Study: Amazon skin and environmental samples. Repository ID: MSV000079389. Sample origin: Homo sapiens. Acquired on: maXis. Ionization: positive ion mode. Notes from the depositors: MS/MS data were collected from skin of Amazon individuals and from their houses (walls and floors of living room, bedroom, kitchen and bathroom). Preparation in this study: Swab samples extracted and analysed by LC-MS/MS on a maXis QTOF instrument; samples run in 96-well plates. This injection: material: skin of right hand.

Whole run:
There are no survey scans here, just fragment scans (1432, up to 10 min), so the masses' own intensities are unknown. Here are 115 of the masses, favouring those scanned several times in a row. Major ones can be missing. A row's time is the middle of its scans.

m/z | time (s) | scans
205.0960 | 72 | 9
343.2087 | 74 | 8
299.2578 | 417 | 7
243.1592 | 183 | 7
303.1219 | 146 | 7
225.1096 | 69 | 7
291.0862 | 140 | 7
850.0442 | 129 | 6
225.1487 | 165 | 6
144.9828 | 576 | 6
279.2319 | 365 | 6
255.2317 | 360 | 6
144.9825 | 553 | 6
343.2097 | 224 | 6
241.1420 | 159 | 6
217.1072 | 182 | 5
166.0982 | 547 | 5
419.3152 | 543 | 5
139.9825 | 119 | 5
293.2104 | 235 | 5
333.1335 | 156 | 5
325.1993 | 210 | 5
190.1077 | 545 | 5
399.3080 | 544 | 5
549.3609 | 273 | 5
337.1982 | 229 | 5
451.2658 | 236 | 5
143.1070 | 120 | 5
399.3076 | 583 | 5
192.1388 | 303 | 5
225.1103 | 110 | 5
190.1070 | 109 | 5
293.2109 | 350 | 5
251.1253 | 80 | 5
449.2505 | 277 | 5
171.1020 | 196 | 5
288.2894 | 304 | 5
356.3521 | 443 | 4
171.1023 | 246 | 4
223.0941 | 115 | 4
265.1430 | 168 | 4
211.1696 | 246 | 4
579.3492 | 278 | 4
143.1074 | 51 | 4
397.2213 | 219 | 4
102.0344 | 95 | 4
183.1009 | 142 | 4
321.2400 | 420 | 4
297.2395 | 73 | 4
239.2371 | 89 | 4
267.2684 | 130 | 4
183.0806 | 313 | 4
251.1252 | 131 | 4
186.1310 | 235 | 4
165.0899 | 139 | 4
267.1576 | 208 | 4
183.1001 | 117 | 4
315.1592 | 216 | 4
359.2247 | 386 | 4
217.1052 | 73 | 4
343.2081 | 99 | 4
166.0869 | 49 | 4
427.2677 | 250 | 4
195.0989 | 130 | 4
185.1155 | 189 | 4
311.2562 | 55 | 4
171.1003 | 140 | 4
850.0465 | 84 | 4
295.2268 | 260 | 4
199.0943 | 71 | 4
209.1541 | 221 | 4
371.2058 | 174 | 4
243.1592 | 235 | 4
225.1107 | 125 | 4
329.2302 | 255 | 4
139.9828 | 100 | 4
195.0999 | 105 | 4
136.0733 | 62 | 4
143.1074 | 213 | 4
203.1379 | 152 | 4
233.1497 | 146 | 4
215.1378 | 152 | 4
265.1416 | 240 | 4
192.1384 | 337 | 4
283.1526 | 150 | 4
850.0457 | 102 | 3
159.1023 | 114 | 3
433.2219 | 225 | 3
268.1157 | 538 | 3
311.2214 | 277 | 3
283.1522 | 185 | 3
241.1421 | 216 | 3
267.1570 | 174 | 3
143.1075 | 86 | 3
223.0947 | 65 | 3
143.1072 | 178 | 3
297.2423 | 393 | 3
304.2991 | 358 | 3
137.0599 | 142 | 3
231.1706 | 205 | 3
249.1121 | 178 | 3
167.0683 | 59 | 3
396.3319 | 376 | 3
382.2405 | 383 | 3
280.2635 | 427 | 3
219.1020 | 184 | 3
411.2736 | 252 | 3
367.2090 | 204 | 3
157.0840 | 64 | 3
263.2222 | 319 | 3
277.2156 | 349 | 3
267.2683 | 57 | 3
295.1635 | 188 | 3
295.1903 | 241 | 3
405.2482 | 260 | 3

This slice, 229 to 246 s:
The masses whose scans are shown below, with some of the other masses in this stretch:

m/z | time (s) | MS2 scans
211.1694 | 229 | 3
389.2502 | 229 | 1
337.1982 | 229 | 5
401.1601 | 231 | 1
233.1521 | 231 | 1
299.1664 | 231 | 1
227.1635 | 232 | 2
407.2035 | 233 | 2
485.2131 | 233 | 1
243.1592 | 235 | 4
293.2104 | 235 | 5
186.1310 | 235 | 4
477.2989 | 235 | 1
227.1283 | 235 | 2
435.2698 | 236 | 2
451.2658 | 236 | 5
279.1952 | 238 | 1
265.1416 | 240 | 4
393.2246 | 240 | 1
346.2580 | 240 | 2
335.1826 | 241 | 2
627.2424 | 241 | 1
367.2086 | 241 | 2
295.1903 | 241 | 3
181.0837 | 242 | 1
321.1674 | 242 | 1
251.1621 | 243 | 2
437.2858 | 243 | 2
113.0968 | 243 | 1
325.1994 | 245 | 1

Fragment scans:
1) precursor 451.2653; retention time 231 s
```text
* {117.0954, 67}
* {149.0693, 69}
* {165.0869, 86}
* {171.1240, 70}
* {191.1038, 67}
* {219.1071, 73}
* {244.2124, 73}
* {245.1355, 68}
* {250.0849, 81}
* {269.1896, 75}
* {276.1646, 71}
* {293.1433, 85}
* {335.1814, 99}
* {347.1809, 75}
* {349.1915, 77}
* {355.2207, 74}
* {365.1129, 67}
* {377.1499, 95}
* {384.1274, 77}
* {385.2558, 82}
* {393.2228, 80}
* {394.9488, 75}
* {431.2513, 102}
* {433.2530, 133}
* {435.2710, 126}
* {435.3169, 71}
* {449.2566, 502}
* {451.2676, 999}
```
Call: Mass differences fit H2O to 433.2530.

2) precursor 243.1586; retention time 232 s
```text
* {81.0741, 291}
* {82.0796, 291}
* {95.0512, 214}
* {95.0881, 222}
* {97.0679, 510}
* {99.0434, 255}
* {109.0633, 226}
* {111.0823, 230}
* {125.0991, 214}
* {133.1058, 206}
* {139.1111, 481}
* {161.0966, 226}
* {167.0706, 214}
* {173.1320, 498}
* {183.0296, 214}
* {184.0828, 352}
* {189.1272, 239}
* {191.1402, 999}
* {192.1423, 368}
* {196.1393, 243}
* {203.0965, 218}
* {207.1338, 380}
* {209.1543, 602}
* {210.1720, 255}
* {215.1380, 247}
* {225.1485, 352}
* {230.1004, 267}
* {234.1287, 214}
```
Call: Ion formula probably C13H23O4+. This scan alone may not settle the call. Some main peaks are unassigned, so the spectrum may be mixed.

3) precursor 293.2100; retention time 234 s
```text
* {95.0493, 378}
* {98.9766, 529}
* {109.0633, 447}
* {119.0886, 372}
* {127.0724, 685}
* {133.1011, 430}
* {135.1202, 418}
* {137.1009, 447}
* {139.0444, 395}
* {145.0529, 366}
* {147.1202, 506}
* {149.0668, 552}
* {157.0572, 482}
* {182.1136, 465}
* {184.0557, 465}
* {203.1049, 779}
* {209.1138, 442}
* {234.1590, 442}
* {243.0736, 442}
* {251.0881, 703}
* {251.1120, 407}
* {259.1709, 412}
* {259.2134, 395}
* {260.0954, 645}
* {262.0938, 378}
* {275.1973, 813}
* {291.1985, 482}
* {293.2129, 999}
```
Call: Ion formula probably C18H29O3+. This scan alone may not settle the call. Some main peaks are unassigned, so the spectrum may be mixed.

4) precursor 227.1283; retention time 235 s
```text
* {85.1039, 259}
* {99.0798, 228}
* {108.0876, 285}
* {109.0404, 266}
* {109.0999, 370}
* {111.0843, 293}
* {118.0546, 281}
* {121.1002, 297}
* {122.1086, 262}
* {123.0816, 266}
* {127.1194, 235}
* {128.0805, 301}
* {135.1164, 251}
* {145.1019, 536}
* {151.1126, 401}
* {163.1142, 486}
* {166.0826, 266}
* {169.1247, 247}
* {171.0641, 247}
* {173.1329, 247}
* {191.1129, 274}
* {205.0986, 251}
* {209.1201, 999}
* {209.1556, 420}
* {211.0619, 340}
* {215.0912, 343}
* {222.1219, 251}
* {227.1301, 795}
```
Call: Fragments with one fitting formula: 173.1329 C13H17+, 151.1126 C10H15O+, 135.1164 C10H15+.

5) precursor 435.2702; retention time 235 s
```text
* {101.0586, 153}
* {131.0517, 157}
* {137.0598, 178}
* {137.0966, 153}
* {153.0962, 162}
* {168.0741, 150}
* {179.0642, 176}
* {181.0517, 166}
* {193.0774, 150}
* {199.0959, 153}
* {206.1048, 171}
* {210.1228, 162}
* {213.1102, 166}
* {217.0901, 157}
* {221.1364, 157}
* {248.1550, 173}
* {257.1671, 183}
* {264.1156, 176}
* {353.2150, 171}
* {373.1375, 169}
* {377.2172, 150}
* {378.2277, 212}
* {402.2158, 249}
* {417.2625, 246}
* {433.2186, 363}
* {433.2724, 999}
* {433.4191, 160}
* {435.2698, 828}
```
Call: Ion formula probably C23H40NaO6+. Another ion of the same compound would help confirm this.

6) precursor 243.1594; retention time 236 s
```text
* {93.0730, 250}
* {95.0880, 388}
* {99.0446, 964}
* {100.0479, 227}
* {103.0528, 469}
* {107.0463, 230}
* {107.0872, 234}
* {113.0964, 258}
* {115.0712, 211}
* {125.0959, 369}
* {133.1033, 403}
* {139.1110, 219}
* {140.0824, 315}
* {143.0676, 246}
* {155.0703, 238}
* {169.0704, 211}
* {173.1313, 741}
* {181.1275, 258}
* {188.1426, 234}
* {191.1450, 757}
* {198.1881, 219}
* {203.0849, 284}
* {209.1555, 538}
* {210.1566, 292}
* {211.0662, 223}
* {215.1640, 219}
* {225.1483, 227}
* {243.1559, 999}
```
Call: Mass differences fit H2O to 225.1483, CO to 215.1640. Fragments with one fitting formula: 113.0964 C7H13O+, 99.0446 C5H7O2+.

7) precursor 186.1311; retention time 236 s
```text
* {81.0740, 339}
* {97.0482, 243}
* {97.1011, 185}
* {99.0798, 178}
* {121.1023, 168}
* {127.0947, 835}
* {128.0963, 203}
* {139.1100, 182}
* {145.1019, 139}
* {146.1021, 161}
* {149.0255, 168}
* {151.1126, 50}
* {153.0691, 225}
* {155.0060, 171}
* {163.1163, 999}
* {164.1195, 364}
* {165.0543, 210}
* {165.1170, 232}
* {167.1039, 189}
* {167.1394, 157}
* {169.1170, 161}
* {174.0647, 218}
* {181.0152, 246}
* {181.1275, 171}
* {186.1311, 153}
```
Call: Fragments with one fitting formula: 97.1011 C7H13+.

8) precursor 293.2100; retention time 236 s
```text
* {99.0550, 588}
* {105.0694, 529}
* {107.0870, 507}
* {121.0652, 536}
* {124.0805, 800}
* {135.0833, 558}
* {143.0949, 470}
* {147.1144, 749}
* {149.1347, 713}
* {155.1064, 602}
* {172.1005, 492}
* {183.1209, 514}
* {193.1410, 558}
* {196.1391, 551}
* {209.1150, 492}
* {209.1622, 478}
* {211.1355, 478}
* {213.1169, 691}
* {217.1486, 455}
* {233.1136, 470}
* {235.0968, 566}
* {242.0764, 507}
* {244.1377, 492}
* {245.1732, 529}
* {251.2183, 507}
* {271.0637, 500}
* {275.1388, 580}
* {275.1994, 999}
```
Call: Ion formula probably C18H29O3+. This scan alone may not settle the call. Some main peaks are unassigned, so the spectrum may be mixed.

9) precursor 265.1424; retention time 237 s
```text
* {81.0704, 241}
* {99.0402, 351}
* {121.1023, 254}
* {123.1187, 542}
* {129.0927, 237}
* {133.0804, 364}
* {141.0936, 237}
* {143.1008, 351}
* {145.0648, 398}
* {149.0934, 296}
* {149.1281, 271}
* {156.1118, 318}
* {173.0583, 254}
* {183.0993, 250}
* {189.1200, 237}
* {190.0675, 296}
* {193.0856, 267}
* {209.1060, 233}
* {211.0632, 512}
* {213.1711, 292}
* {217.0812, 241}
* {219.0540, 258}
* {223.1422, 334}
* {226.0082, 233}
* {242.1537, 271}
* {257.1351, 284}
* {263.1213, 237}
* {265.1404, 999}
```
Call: Ion formula probably C13H22NaO4+. Another ion of the same compound would help confirm this. Some main peaks are unassigned, so the spectrum may be mixed.

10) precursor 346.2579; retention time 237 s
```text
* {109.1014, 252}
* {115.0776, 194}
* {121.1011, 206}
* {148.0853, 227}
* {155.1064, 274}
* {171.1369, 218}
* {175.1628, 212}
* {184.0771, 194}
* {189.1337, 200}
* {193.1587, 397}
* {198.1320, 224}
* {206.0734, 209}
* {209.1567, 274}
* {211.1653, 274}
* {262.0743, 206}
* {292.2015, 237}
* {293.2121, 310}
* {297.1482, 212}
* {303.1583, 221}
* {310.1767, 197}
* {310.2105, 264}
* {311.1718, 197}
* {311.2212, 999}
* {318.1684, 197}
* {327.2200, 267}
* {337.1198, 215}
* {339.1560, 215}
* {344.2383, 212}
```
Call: Ion formula probably C18H36NO5+. This scan alone may not settle the call. Some main peaks are unassigned, so the spectrum may be mixed.

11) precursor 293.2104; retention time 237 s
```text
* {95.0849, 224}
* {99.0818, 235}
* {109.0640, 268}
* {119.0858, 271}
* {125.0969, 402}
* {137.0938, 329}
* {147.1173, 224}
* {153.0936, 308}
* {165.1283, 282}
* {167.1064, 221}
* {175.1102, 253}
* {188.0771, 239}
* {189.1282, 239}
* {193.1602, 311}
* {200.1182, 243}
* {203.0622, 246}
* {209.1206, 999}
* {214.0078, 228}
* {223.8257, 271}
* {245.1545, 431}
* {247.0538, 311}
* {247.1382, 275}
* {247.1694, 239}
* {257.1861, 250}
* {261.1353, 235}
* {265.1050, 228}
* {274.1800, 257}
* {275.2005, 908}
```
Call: Ion formula probably C18H29O3+. This scan alone may not settle the call. Some main peaks are unassigned, so the spectrum may be mixed.

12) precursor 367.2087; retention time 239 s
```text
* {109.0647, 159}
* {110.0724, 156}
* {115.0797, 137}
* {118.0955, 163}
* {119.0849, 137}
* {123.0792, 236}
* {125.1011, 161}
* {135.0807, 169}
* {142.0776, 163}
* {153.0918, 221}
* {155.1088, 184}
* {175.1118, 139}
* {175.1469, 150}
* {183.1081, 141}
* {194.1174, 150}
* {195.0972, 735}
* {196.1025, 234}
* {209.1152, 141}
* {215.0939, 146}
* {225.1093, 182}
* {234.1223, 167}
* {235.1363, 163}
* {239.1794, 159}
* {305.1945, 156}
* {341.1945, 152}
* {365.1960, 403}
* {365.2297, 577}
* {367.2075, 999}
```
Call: Ion formula probably C18H32NaO6+. This scan alone may not settle the call.

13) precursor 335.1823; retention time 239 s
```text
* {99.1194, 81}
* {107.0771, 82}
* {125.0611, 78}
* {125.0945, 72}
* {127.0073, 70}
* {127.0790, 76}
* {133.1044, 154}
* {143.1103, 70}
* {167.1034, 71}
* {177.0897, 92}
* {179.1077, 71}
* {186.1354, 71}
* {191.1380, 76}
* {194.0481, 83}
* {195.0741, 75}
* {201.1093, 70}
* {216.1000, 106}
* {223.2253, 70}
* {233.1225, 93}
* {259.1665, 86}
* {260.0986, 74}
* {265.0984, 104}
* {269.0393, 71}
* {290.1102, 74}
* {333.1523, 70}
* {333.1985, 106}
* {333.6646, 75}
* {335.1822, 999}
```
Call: Ion formula probably C17H28NaO5+. This scan alone may not settle the call.

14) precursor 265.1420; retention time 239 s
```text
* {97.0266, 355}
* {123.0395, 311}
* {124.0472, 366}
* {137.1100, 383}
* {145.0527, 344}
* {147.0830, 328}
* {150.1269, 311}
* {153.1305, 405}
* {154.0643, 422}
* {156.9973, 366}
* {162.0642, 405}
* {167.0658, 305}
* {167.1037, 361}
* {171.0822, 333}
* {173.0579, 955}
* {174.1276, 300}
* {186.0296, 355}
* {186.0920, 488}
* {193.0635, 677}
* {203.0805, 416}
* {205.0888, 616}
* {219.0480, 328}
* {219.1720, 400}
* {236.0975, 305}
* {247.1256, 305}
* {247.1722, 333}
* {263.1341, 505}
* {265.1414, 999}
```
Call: Ion formula probably C13H22NaO4+. Another ion of the same compound would help confirm this. Some main peaks are unassigned, so the spectrum may be mixed.

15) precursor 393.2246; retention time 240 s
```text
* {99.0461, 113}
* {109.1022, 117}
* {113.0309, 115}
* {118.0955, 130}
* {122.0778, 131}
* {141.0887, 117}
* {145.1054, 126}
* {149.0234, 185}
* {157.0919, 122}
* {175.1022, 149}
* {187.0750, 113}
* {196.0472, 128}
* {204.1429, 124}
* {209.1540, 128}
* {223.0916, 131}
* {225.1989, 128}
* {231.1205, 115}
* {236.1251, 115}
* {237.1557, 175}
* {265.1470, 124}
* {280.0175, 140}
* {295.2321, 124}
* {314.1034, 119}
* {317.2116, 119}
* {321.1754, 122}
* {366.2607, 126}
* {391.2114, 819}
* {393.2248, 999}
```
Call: Ion formula probably C20H34NaO6+. This scan alone may not settle the call.

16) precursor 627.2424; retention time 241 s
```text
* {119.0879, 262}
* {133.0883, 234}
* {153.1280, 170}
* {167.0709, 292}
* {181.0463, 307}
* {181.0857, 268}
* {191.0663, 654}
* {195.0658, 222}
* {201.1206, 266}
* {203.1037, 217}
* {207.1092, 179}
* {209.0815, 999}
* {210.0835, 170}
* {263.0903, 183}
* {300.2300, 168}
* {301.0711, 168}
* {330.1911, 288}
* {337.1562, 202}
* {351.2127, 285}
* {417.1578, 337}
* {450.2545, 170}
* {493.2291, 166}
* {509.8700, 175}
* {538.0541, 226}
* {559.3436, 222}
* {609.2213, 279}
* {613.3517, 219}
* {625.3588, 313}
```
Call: Ion formula probably C31H40NaO12+.

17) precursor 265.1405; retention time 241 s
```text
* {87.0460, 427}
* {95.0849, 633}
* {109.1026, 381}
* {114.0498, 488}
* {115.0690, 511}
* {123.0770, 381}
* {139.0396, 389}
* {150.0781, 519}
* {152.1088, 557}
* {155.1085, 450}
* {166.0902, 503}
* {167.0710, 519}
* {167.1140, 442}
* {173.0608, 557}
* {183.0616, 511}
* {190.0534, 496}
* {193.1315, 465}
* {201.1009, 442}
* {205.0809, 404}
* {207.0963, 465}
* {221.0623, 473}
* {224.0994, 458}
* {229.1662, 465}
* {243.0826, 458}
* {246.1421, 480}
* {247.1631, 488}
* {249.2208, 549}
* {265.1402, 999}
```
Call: Ion formula probably C13H22NaO4+. Another ion of the same compound would help confirm this. Some main peaks are unassigned, so the spectrum may be mixed.

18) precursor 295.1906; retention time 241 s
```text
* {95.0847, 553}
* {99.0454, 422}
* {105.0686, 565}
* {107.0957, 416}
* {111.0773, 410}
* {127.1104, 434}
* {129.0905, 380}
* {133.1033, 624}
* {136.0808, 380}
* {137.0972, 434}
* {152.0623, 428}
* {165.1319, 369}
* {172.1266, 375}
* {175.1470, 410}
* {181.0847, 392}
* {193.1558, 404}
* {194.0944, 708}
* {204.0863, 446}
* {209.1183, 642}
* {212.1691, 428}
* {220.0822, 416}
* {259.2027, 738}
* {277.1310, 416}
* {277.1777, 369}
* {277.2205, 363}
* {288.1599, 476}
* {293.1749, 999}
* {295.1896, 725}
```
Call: The ion is C17H27O4+. Some main peaks are unassigned, so the spectrum may be mixed.

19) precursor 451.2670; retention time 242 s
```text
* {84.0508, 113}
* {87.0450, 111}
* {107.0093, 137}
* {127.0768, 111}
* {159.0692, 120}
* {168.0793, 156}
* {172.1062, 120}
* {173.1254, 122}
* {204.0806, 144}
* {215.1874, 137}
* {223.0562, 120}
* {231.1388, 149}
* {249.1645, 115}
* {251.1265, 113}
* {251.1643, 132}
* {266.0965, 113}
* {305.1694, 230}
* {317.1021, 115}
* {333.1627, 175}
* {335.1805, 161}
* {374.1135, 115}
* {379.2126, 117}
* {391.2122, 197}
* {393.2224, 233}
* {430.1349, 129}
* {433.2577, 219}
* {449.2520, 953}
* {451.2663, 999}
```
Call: Mass differences fit H2O to 433.2577. Fragments with one fitting formula: 87.0450 C4H7O2+.

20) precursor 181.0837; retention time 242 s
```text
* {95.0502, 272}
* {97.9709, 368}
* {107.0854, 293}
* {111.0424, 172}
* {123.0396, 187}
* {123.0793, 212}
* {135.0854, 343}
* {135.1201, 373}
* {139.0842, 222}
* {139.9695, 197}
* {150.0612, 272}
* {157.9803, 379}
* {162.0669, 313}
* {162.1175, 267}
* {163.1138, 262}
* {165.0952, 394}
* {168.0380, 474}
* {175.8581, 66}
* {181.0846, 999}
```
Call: Unknown.

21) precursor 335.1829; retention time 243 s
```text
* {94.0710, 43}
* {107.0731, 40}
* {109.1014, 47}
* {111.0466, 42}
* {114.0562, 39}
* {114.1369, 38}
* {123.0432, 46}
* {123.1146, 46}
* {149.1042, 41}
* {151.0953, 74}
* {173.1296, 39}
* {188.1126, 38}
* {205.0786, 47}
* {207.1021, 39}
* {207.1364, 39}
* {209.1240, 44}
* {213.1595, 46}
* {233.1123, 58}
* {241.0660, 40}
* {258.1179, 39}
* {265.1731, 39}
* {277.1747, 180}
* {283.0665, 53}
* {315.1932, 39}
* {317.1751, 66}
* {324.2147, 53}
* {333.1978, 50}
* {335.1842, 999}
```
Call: Ion formula probably C17H28NaO5+. This scan alone may not settle the call.

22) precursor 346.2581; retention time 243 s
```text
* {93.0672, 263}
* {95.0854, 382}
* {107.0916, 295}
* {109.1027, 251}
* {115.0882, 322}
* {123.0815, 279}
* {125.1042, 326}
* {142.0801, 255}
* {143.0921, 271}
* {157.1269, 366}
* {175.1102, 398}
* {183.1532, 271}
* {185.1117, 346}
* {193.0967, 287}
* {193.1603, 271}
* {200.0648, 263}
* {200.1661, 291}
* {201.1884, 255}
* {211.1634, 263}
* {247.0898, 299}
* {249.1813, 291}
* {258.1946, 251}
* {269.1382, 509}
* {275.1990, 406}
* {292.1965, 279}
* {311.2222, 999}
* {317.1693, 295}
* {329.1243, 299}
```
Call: Ion formula probably C18H36NO5+. This scan alone may not settle the call. Some main peaks are unassigned, so the spectrum may be mixed.

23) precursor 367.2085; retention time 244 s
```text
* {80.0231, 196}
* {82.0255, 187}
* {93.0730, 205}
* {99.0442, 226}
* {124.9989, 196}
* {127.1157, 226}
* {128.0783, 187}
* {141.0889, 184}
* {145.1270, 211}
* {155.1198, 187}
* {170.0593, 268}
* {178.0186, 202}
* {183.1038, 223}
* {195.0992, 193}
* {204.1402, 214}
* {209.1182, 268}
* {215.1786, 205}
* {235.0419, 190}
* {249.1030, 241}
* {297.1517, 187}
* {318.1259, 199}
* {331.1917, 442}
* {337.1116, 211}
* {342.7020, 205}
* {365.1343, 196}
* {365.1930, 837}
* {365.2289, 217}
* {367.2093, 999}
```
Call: Ion formula probably C18H32NaO6+. This scan alone may not settle the call.

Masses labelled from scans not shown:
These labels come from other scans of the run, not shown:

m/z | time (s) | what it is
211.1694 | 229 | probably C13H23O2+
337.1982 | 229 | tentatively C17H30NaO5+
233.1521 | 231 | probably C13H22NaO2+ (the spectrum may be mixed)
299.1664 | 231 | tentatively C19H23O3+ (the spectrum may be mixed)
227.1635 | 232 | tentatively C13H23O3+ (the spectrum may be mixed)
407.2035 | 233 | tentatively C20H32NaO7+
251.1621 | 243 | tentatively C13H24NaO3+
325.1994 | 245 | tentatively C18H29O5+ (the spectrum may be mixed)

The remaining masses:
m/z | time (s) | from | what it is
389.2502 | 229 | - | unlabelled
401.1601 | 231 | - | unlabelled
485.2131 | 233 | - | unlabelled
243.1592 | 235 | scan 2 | tentatively C13H23O4+ (the spectrum may be mixed)
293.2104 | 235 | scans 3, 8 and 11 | tentatively C18H29O3+ (the spectrum may be mixed)
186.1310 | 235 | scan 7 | unlabelled
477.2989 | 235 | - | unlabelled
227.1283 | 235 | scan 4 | unlabelled
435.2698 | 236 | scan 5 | tentatively C23H40NaO6+
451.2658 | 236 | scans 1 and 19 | unlabelled
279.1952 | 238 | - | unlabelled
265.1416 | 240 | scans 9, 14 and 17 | tentatively C13H22NaO4+ (the spectrum may be mixed)
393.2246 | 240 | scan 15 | tentatively C20H34NaO6+
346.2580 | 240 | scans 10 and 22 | tentatively C18H36NO5+ (the spectrum may be mixed)
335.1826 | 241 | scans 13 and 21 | tentatively C17H28NaO5+
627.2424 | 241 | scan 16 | tentatively C31H40NaO12+
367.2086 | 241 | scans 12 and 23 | tentatively C18H32NaO6+
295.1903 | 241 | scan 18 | probably C17H27O4+ (the spectrum may be mixed)
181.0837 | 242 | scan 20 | unlabelled
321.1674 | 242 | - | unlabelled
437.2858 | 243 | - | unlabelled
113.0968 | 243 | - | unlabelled